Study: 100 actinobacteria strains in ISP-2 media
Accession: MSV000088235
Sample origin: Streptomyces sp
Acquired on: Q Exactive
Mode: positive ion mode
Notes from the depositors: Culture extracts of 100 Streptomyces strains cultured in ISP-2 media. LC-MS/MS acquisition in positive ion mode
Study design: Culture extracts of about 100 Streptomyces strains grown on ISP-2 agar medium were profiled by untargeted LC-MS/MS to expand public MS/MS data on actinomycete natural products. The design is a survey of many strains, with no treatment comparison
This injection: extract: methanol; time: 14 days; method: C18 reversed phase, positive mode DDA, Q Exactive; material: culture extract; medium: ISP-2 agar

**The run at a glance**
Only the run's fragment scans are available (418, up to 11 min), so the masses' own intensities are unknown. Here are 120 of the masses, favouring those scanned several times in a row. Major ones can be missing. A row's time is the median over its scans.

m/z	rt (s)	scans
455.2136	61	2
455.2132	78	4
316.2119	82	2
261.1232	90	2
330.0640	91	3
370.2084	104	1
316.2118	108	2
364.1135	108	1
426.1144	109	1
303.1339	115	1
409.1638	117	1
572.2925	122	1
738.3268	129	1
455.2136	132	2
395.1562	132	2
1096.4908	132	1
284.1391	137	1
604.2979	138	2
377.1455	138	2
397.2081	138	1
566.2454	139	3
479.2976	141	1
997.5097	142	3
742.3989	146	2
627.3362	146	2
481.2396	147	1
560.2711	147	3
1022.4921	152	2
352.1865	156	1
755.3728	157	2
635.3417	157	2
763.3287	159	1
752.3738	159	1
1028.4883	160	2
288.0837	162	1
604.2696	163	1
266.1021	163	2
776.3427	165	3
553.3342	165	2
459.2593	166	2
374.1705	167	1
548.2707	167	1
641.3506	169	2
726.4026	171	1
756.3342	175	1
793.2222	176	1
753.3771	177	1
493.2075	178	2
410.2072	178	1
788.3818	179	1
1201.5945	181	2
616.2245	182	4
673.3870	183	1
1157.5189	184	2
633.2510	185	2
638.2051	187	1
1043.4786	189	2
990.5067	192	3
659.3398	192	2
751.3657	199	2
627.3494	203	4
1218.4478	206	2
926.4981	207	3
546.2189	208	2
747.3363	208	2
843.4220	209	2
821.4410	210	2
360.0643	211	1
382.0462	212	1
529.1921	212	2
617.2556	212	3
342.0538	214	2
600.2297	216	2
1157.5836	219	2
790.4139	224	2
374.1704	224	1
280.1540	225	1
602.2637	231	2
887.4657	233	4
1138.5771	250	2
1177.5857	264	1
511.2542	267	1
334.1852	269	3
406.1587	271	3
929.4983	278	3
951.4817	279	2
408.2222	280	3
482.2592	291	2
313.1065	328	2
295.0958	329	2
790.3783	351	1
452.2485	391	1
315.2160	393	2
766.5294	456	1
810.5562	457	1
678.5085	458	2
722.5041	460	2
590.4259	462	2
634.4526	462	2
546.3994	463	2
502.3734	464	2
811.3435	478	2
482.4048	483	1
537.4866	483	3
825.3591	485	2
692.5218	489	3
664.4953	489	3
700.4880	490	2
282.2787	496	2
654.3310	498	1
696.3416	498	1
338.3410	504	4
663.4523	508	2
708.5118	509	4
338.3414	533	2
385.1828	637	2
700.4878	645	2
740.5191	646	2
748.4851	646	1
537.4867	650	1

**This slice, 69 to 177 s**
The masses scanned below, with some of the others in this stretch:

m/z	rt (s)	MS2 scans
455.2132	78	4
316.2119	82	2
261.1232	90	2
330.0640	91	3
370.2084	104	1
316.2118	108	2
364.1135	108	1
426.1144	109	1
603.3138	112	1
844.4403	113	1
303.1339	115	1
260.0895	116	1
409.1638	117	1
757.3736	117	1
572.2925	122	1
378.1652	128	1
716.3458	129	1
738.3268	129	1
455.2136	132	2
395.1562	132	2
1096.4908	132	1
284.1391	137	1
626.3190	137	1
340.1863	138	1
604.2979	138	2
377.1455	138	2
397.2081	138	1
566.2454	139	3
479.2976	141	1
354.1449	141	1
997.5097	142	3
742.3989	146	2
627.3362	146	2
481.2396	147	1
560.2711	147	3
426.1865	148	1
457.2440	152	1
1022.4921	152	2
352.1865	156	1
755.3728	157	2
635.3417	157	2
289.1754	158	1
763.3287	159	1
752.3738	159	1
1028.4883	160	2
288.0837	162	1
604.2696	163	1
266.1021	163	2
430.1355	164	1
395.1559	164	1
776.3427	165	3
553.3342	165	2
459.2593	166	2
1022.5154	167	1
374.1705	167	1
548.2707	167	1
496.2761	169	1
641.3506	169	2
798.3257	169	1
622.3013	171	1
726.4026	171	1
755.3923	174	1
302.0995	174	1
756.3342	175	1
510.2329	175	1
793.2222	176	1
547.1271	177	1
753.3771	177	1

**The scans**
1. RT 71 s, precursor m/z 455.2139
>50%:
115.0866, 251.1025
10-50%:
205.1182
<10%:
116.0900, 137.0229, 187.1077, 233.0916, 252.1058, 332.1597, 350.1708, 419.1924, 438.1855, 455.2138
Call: Likely formula C20H30N4O8 ([M+H]+, ion C20H31N4O8+). Confidence 0.98. Likely class: Carboxylic acids and derivatives.
Structure candidates for C20H30N4O8 [M+H]+, most likely first: CC(=O)N(O)CCCCC(NC(=O)C(CCCN)NC(=O)c1cccc(O)c1O)C(=O)O (in silico), p=19%; not listed, p=81%
Peak formulas, by exact mass: 115.0866 = C5H11N2O+; 187.1077 = C8H15N2O3+; 205.1182 = C8H17N2O4+; 233.0916 = C12H13N2O3+; 251.1025 = C12H15N2O4+; 332.1597 = C17H22N3O4+; 350.1708 = C17H24N3O5+; 455.2138 = precursor

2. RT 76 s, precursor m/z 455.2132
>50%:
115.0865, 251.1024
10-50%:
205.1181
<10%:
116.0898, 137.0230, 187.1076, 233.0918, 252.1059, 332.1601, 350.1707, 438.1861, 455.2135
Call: Likely formula C20H30N4O8 ([M+H]+, ion C20H31N4O8+). Confidence 0.98. Likely class: Carboxylic acids and derivatives.
Structure candidates for C20H30N4O8 [M+H]+, most likely first: CC(=O)N(O)CCCCC(NC(=O)C(CCCN)NC(=O)c1cccc(O)c1O)C(=O)O (in silico), p=19%; not listed, p=81%
Peak formulas, by exact mass: 115.0865 = C5H11N2O+; 205.1181 = C8H17N2O4+; 251.1024 = C12H15N2O4+; 350.1707 = C17H24N3O5+; 455.2135 = precursor

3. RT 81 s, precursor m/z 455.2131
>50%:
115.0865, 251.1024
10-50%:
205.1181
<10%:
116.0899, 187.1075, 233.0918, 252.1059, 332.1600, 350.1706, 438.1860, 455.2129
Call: Likely formula C20H30N4O8 ([M+H]+, ion C20H31N4O8+). Confidence 0.98. Likely class: Carboxylic acids and derivatives.
Structure candidates for C20H30N4O8 [M+H]+, most likely first: CC(=O)N(O)CCCCC(NC(=O)C(CCCN)NC(=O)c1cccc(O)c1O)C(=O)O (in silico), p=19%; not listed, p=81%
Peak formulas, by exact mass: 115.0865 = C5H11N2O+; 205.1181 = C8H17N2O4+; 233.0918 = C12H13N2O3+; 251.1024 = C12H15N2O4+; 350.1706 = C17H24N3O5+; 455.2129 = precursor

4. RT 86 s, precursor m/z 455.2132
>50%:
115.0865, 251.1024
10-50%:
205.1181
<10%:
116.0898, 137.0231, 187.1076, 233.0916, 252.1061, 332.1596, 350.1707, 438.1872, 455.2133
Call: Likely formula C20H30N4O8 ([M+H]+, ion C20H31N4O8+). Confidence 0.98. Likely class: Carboxylic acids and derivatives.
Structure candidates for C20H30N4O8 [M+H]+, most likely first: CC(=O)N(O)CCCCC(NC(=O)C(CCCN)NC(=O)c1cccc(O)c1O)C(=O)O (in silico), p=19%; not listed, p=81%
Peak formulas, by exact mass: 115.0865 = C5H11N2O+; 205.1181 = C8H17N2O4+; 233.0916 = C12H13N2O3+; 251.1024 = C12H15N2O4+; 350.1707 = C17H24N3O5+; 455.2133 = precursor

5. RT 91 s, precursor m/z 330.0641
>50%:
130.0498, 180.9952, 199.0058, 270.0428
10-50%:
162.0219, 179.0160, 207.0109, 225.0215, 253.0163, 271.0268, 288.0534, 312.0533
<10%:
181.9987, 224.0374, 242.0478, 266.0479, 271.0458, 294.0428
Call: Likely formula C13H15NO7S ([M+H]+, ion C13H16NO7S+). Confidence 1.00. Likely class: Carboxylic acids and derivatives.
Peak formulas, by exact mass: 130.0498 = C5H8NO3+; 162.0219 = C5H8NO3S+; 179.0160 = C9H7O2S+; 180.9952 = C8H5O3S+; 199.0058 = C8H7O4S+; 207.0109 = C10H7O3S+; 224.0374 = C10H10NO3S+; 225.0215 = C10H9O4S+; 242.0478 = C10H12NO4S+; 253.0163 = C11H9O5S+; 266.0479 = C12H12NO4S+; 270.0428 = C11H12NO5S+; 271.0268 = C11H11O6S+; 288.0534 = C11H14NO6S+; 294.0428 = C13H12NO5S+; 312.0533 = C13H14NO6S+

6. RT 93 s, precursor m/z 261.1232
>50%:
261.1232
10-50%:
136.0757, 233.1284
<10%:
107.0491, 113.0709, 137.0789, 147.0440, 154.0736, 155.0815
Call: Tentative: cyclo(tyrosyl-prolyl) (C14H16N2O3, [M+H]+), O=C1C(Cc2ccc(O)cc2)N=C(O)C2CCCN12, or a close isomer. Compound class: Organic acids and derivatives / Carboxylic acids and derivatives.
Peak formulas, by exact mass: 107.0491 = C7H7O+; 113.0709 = C5H9N2O+; 136.0757 = C8H10NO+; 147.0440 = C9H7O2+; 155.0815 = C7H11N2O2+; 233.1284 = C13H17N2O2+; 261.1232 = precursor

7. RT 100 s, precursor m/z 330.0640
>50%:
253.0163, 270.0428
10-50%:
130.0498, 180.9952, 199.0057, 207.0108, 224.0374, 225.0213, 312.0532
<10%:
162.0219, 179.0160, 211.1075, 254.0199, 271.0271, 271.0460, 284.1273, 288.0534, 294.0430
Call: Likely formula C13H15NO7S ([M+H]+, ion C13H16NO7S+). Confidence 0.99. Likely class: Carboxylic acids and derivatives.
Peak formulas, by exact mass: 130.0498 = C5H8NO3+; 162.0219 = C5H8NO3S+; 179.0160 = C9H7O2S+; 180.9952 = C8H5O3S+; 199.0057 = C8H7O4S+; 207.0108 = C10H7O3S+; 224.0374 = C10H10NO3S+; 225.0213 = C10H9O4S+; 253.0163 = C11H9O5S+; 270.0428 = C11H12NO5S+; 288.0534 = C11H14NO6S+; 312.0532 = C13H14NO6S+

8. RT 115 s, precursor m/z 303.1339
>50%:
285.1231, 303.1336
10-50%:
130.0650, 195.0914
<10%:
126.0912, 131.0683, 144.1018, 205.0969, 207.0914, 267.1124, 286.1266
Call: Composition C16H19N2O4+; not identified further. Confidence 0.99.
Structure candidates for C16H18N2O4 [M+H]+, most likely first: Aspergillspin B, OCC(O)C(O)CC(O)c1nccc2c1[nH]c1ccccc12, p=39%; not listed, p=61%
Peak formulas, by exact mass: 130.0650 = C9H8N+; 144.1018 = C7H14NO2+; 195.0914 = C13H11N2+; 285.1231 = C16H17N2O3+; 303.1336 = precursor

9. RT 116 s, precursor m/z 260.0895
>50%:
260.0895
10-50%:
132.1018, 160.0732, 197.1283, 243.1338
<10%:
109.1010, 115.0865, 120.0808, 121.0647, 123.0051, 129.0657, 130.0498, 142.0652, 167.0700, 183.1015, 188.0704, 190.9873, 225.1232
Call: Low-mass fragments fit 130.0498 C5H8NO3+, 129.0657 C5H9N2O2+, 120.0808 C8H10N+, 115.0865 C5H11N2O+. Formula: undetermined. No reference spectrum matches.

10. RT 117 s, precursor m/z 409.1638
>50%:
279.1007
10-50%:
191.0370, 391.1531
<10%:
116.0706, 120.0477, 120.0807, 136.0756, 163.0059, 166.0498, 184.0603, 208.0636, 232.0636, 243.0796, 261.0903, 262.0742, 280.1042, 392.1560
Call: Neutral losses: H2O to 391.1531. Tentative formulas, best first: C16H29N2O8S+, score 0.57. If right, neutral C16H28N2O8S, [M+H]+. If C16H29N2O8S+: fragment formulas: 391.1531 C16H27N2O7S+, 279.1007 C10H19N2O5S+, 261.0903 C10H17N2O4S+, 243.0796 C10H15N2O3S+, 208.0636 C7H14NO4S+, 191.0370 C7H11O4S+, 184.0603 C8H10NO4+, 166.0498 C8H8NO3+, 136.0756 C8H10NO+, 120.0807 C8H10N+, 116.0706 C5H10NO2+. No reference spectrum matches.

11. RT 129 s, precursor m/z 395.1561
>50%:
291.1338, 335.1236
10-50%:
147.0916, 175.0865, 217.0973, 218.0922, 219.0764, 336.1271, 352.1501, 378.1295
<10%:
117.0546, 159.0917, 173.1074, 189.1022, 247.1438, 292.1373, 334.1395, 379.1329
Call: Composition C17H23N4O7+; not identified further. Confidence 0.93.
Peak formulas, by exact mass: 117.0546 = C5H9O3+; 147.0916 = C9H11N2+; 159.0917 = C10H11N2+; 173.1074 = C11H13N2+; 175.0865 = C10H11N2O+; 189.1022 = C11H13N2O+; 217.0973 = C12H13N2O2+; 218.0922 = C11H12N3O2+; 219.0764 = C11H11N2O3+; 247.1438 = C14H19N2O2+; 291.1338 = C15H19N2O4+; 334.1395 = C16H20N3O5+; 335.1236 = C16H19N2O6+; 352.1501 = C16H22N3O6+; 378.1295 = C17H20N3O7+

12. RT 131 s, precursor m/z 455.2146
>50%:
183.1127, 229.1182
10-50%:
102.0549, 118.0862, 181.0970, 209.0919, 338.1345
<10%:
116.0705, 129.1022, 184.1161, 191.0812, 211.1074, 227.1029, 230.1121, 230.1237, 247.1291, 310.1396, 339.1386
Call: Composition C20H31N4O8+; not identified further. Confidence 0.93.
Peak formulas, by exact mass: 102.0549 = C4H8NO2+; 116.0705 = C5H10NO2+; 118.0862 = C5H12NO2+; 129.1022 = C6H13N2O+; 181.0970 = C9H13N2O2+; 183.1127 = C9H15N2O2+; 209.0919 = C10H13N2O3+; 211.1074 = C10H15N2O3+; 227.1029 = C10H15N2O4+; 229.1182 = C10H17N2O4+; 338.1345 = C15H20N3O6+

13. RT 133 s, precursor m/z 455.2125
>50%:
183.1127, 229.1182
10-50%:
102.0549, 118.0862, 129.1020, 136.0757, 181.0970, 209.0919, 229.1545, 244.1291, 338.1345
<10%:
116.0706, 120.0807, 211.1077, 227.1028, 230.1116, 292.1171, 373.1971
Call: Composition C20H31N4O8+; not identified further. Confidence 0.93.
Peak formulas, by exact mass: 102.0549 = C4H8NO2+; 116.0706 = C5H10NO2+; 118.0862 = C5H12NO2+; 120.0807 = C8H10N+; 129.1020 = C6H13N2O+; 136.0757 = C8H10NO+; 181.0970 = C9H13N2O2+; 183.1127 = C9H15N2O2+; 209.0919 = C10H13N2O3+; 211.1077 = C10H15N2O3+; 227.1028 = C10H15N2O4+; 229.1182 = C10H17N2O4+; 229.1545 = C11H21N2O3+; 244.1291 = C10H18N3O4+; 292.1171 = C15H18NO5+; 338.1345 = C15H20N3O6+; 373.1971 = C17H29N2O7+

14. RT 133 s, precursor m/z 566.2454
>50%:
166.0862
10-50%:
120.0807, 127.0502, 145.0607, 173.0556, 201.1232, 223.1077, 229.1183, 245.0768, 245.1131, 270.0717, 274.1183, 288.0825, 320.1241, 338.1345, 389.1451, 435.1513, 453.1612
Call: Likely formula C25H35N5O10 ([M+H]+, ion C25H36N5O10+). Confidence 0.98. Likely class: Polypeptides.
Peak formulas, by exact mass: 120.0807 = C8H10N+; 127.0502 = C5H7N2O2+; 145.0607 = C5H9N2O3+; 166.0862 = C9H12NO2+; 173.0556 = C6H9N2O4+; 201.1232 = C9H17N2O3+; 223.1077 = C11H15N2O3+; 229.1183 = C10H17N2O4+; 245.0768 = C9H13N2O6+; 245.1131 = C10H17N2O5+; 270.0717 = C10H12N3O6+; 274.1183 = C14H16N3O3+; 288.0825 = C10H14N3O7+; 320.1241 = C15H18N3O5+; 338.1345 = C15H20N3O6+; 435.1513 = C19H23N4O8+; 453.1612 = C19H25N4O9+

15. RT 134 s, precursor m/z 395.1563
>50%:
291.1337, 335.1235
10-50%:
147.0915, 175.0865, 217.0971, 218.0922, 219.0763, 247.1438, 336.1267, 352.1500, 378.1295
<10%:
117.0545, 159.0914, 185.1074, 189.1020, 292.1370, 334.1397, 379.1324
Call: Composition C17H23N4O7+; not identified further. Confidence 0.93.
Peak formulas, by exact mass: 117.0545 = C5H9O3+; 147.0915 = C9H11N2+; 159.0914 = C10H11N2+; 175.0865 = C10H11N2O+; 185.1074 = C12H13N2+; 189.1020 = C11H13N2O+; 217.0971 = C12H13N2O2+; 218.0922 = C11H12N3O2+; 219.0763 = C11H11N2O3+; 247.1438 = C14H19N2O2+; 291.1337 = C15H19N2O4+; 334.1397 = C16H20N3O5+; 335.1235 = C16H19N2O6+; 352.1500 = C16H22N3O6+; 378.1295 = C17H20N3O7+

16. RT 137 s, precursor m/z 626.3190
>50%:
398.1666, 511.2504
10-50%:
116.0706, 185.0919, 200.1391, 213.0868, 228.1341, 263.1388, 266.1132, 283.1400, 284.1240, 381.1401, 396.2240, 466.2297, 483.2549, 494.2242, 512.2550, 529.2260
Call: Low-mass fragments fit 116.0706 C5H10NO2+. Formula: undetermined. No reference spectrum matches.

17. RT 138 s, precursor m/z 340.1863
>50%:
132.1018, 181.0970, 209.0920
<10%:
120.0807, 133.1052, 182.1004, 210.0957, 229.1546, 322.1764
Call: Likely formula C16H25N3O5 ([M+H]+, ion C16H26N3O5+). Confidence 0.93.
Structure candidates for C16H25N3O5 [M+H]+, most likely first: CCC(C)C(NC(=O)C1CCCN1C(=O)C1CCC(=O)N1)C(=O)O (in silico), p=7%; CC(C)CC(NC(=O)C1CCCN1C(=O)C1CCC(=O)N1)C(=O)O (in silico), p=4%; not listed, p=89%
Peak formulas, by exact mass: 132.1018 = C6H14NO2+; 181.0970 = C9H13N2O2+; 209.0920 = C10H13N2O3+; 229.1546 = C11H21N2O3+

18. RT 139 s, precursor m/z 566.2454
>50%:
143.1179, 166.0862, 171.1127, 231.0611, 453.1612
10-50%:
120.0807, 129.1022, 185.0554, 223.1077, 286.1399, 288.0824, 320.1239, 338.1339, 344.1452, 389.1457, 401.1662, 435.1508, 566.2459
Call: Likely formula C25H35N5O10 ([M+H]+, ion C25H36N5O10+). Confidence 0.99. Likely class: Polypeptides.
Peak formulas, by exact mass: 120.0807 = C8H10N+; 129.1022 = C6H13N2O+; 143.1179 = C7H15N2O+; 166.0862 = C9H12NO2+; 171.1127 = C8H15N2O2+; 185.0554 = C7H9N2O4+; 223.1077 = C11H15N2O3+; 231.0611 = C8H11N2O6+; 286.1399 = C12H20N3O5+; 288.0824 = C10H14N3O7+; 320.1239 = C15H18N3O5+; 338.1339 = C15H20N3O6+; 344.1452 = C14H22N3O7+; 401.1662 = C16H25N4O8+; 435.1508 = C19H23N4O8+; 453.1612 = C19H25N4O9+; 566.2459 = precursor

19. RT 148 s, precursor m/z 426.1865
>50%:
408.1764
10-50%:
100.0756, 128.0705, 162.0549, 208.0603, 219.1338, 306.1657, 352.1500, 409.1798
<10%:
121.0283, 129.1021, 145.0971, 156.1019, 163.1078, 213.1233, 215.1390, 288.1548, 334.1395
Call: Neutral losses: H2O to 408.1764. Tentative formulas, best first: C19H28N3O8+, score 0.83. If right, neutral C19H27N3O8, [M+H]+. If C19H28N3O8+: assigned ions: 408.1764 C19H26N3O7+, 352.1500 C16H22N3O6+, 334.1395 C16H20N3O5+, 306.1657 C12H24N3O6+, 288.1548 C12H22N3O5+, 219.1338 C9H19N2O4+, 215.1390 C10H19N2O3+, 213.1233 C10H17N2O3+, 208.0603 C10H10NO4+, 163.1078 C6H15N2O3+, 162.0549 C9H8NO2+, 156.1019 C8H14NO2+, 145.0971 C6H13N2O2+, 129.1021 C6H13N2O+, 128.0705 C6H10NO2+, 121.0283 C7H5O2+, 100.0756 C5H10NO+. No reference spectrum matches.

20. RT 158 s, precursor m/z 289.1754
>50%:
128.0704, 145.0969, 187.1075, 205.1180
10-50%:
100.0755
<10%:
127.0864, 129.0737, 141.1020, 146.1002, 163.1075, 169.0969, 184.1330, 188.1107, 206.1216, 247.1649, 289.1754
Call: Likely formula C13H24N2O5 ([M+H]+, ion C13H25N2O5+). Confidence 0.84.
Structure candidates for C13H24N2O5 [M+H]+, most likely first: CCCCC(=O)OCC(CC)NC(=O)C(N)CC(=O)O, p=17%; CON(C)C(=O)C1COC(C)(C)N1C(=O)OC(C)(C)C, p=4%; COCC(=O)NCC1OCC(NC2CCOCC2)C1O, p=4%; not listed, p=75%
Peak formulas, by exact mass: 100.0755 = C5H10NO+; 127.0864 = C6H11N2O+; 128.0704 = C6H10NO2+; 141.1020 = C7H13N2O+; 145.0969 = C6H13N2O2+; 169.0969 = C8H13N2O2+; 184.1330 = C10H18NO2+; 187.1075 = C8H15N2O3+; 205.1180 = C8H17N2O4+; 289.1754 = precursor

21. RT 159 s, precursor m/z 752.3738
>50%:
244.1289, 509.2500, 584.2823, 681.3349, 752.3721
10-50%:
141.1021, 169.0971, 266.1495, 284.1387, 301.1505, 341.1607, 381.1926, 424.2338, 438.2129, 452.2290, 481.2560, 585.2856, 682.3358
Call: Formula: undetermined. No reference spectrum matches.

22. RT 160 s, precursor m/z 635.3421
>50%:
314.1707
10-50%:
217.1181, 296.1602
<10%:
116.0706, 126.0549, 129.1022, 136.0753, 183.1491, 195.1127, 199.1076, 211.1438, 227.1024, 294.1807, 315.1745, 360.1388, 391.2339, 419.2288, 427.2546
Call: Likely formula C30H46N6O9 ([M+H]+, ion C30H47N6O9+). Confidence 0.92. Likely class: Polypeptides.
Structure candidates for C30H46N6O9 [M+H]+, most likely first: CC(C)CC(NC(=O)C1CCCN1C(=O)C1CCC(=O)N1)C(=O)N1CCCC1C(=O)N1CCCC1C(=O)NC(C(=O)O)C(C)O (in silico), p=13%; CCC(C)C(NC(=O)C1CCCN1C(=O)C1CCC(=O)N1)C(=O)N1CCCC1C(=O)N1CCCC1C(=O)NC(C(=O)O)C(C)O (in silico), p=3%; not listed, p=84%
Peak formulas, by exact mass: 183.1491 = C10H19N2O+; 199.1076 = C9H15N2O3+; 211.1438 = C11H19N2O2+; 217.1181 = C9H17N2O4+; 296.1602 = C14H22N3O4+; 314.1707 = C14H24N3O5+; 427.2546 = C20H35N4O6+

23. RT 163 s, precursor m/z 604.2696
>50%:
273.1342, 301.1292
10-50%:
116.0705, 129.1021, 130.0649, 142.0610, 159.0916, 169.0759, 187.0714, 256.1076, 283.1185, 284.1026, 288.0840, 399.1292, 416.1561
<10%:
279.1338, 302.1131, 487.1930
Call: Low-mass fragments fit 159.0916 C10H11N2+, 142.0610 C5H8N3O2+, 130.0649 C9H8N+, 116.0705 C5H10NO2+. Commonly read as 159.0916 (tryptophan immonium), 130.0649 (indole methylene), though other structures fit. Formula: undetermined. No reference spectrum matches.

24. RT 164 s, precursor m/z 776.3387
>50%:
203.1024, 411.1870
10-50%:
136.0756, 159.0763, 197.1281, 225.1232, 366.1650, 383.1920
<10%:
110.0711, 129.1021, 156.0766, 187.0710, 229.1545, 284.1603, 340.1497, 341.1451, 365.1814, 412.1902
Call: Low-mass fragments fit 159.0763 C6H11N2O3+, 156.0766 C6H10N3O2+, 110.0711 C5H8N3+. Formula: undetermined. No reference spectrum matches.

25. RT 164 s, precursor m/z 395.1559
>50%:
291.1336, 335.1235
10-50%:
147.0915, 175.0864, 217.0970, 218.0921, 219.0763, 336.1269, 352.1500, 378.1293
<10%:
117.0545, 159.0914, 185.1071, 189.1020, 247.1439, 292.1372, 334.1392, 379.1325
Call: Composition C17H23N4O7+; not identified further. Confidence 0.93.
Peak formulas, by exact mass: 117.0545 = C5H9O3+; 147.0915 = C9H11N2+; 159.0914 = C10H11N2+; 175.0864 = C10H11N2O+; 185.1071 = C12H13N2+; 189.1020 = C11H13N2O+; 217.0970 = C12H13N2O2+; 218.0921 = C11H12N3O2+; 219.0763 = C11H11N2O3+; 247.1439 = C14H19N2O2+; 291.1336 = C15H19N2O4+; 334.1392 = C16H20N3O5+; 335.1235 = C16H19N2O6+; 352.1500 = C16H22N3O6+; 378.1293 = C17H20N3O7+

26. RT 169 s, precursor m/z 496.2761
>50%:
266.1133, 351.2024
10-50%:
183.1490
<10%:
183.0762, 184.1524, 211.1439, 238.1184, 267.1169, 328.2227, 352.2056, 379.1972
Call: Likely formula C23H37N5O7 ([M+H]+, ion C23H38N5O7+). Confidence 0.99. Likely class: Polypeptides.
Structure candidates for C23H37N5O7 [M+H]+, most likely first: CCC(C)C(NC(=O)C1CCCN1C(=O)CNC(=O)C1CCC(=O)N1)C(=O)NC(C(=O)O)C(C)C (in silico), p=15%; CC(C)CC(NC(=O)C1CCCN1C(=O)CNC(=O)C1CCC(=O)N1)C(=O)NC(C(=O)O)C(C)C (in silico), p=4%; not listed, p=81%
Peak formulas, by exact mass: 183.1490 = C10H19N2O+; 211.1439 = C11H19N2O2+; 238.1184 = C11H16N3O3+; 266.1133 = C12H16N3O4+; 351.2024 = C17H27N4O4+; 379.1972 = C18H27N4O5+

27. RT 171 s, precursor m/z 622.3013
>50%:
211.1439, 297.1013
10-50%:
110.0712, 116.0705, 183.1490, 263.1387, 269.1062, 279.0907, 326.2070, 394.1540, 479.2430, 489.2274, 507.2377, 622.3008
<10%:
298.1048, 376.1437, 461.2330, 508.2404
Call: Best ion formula, uncertain: C28H44N7O7S+. Confidence 0.58.
Peak formulas, by exact mass: 110.0712 = C5H8N3+; 116.0705 = C5H10NO2+; 183.1490 = C10H19N2O+; 211.1439 = C11H19N2O2+; 263.1387 = C14H19N2O3+; 394.1540 = C17H24N5O4S+; 479.2430 = C22H35N6O4S+; 489.2274 = C23H33N6O4S+; 622.3008 = precursor

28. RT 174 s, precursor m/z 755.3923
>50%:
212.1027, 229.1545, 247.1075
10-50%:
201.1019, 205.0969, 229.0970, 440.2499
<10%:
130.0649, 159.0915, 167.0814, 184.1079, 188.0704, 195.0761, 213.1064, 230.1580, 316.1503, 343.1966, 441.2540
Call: Likely formula C33H54N8O12 ([M+H]+, ion C33H55N8O12+). A better scan would help confirm this. Confidence 0.86.
Peak formulas, by exact mass: 130.0649 = C9H8N+; 159.0915 = C10H11N2+; 184.1079 = C8H14N3O2+; 188.0704 = C11H10NO2+; 201.1019 = C12H13N2O+; 205.0969 = C11H13N2O2+; 212.1027 = C9H14N3O3+; 229.0970 = C13H13N2O2+; 229.1545 = C11H21N2O3+; 247.1075 = C13H15N2O3+

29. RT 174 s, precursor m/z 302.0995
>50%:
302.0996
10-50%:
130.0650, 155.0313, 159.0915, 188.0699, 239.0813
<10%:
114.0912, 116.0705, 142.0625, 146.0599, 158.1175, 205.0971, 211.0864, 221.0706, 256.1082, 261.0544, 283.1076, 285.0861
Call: Best ion formula, uncertain: C14H17NNaO5+. Confidence 0.59.
Peak formulas, by exact mass: 114.0912 = C6H12NO+; 116.0705 = C5H10NO2+; 130.0650 = C9H8N+; 142.0625 = C8H9NNa+; 146.0599 = C9H8NO+; 155.0313 = C5H8NaO4+; 188.0699 = C11H10NO2+; 302.0996 = precursor

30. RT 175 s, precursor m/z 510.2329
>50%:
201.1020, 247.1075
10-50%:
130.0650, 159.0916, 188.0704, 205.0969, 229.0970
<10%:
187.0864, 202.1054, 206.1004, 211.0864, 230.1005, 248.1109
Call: Low-mass fragments fit 159.0916 C10H11N2+, 130.0650 C9H8N+. Formula: undetermined. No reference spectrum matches.

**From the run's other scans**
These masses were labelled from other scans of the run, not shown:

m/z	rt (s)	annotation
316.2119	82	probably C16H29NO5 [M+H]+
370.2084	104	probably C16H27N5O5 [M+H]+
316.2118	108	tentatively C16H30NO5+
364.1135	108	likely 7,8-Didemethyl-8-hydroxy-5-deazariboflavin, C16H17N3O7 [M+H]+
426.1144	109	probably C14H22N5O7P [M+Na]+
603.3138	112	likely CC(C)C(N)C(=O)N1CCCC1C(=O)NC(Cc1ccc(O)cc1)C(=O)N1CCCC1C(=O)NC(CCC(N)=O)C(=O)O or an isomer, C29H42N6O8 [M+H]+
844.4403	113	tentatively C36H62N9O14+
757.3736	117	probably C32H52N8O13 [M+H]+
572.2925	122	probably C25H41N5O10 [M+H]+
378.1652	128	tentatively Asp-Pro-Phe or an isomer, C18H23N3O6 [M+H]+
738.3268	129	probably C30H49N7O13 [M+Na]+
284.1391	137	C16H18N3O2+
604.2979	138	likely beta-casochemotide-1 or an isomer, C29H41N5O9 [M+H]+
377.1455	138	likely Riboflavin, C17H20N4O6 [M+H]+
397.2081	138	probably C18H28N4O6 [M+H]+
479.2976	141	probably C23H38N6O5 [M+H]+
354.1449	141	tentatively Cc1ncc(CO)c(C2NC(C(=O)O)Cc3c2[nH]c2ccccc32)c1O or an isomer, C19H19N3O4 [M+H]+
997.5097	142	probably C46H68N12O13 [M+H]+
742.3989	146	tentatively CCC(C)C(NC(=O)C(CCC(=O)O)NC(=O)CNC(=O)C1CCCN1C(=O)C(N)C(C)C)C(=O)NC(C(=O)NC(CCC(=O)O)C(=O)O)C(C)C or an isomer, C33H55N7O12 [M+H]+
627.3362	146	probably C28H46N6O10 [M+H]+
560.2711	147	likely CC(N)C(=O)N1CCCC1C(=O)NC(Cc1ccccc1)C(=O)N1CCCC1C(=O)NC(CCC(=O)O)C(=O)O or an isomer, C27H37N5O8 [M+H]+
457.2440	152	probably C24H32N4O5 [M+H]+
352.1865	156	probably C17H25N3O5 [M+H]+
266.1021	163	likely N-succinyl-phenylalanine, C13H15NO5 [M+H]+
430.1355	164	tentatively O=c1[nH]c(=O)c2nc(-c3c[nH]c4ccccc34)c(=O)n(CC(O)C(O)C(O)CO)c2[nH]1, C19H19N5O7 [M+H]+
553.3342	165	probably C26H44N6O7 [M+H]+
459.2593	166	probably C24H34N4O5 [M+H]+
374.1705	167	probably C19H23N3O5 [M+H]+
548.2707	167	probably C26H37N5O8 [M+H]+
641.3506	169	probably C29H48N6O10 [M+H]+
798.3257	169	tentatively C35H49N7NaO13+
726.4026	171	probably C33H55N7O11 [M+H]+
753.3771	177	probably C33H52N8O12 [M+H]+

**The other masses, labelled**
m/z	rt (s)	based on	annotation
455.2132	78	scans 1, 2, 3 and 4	probably C20H30N4O8 [M+H]+
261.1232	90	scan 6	tentatively cyclo(tyrosyl-prolyl) or an isomer, C14H16N2O3 [M+H]+
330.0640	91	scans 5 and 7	probably C13H15NO7S [M+H]+
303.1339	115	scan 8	C16H19N2O4+
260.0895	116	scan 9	unassigned
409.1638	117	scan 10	unassigned
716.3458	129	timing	probably [M+H]+ of the molecule that gives 738.3268 (C30H49N7O13)
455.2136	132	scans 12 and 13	C20H31N4O8+
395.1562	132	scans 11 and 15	C17H23N4O7+
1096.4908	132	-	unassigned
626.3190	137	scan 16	unassigned
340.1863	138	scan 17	probably C16H25N3O5 [M+H]+
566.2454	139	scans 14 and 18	probably C25H35N5O10 [M+H]+
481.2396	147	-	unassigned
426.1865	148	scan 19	unassigned
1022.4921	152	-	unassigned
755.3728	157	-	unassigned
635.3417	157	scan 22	probably C30H46N6O9 [M+H]+
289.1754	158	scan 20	probably C13H24N2O5 [M+H]+
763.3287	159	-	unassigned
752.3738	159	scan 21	unassigned
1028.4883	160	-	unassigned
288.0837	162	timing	probably [M+Na]+ of the molecule that gives 266.1021 (likely N-succinyl-phenylalanine)
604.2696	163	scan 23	unassigned
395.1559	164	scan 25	C17H23N4O7+
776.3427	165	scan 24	unassigned
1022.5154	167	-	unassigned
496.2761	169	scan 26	probably C23H37N5O7 [M+H]+
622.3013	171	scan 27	tentatively C28H44N7O7S+
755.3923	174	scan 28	probably C33H54N8O12 [M+H]+
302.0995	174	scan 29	tentatively C14H17NNaO5+
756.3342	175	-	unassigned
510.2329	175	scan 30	unassigned
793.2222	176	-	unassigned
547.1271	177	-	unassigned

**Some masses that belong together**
- At 129 s, 2 masses probably come from one molecule, C30H49N7O13: 738.3268 [M+Na]+ and 716.3458 [M+H]+.
- At 163 s, 2 masses probably come from one molecule, likely N-succinyl-phenylalanine (C13H15NO5): 266.1021 [M+H]+ and 288.0837 [M+Na]+.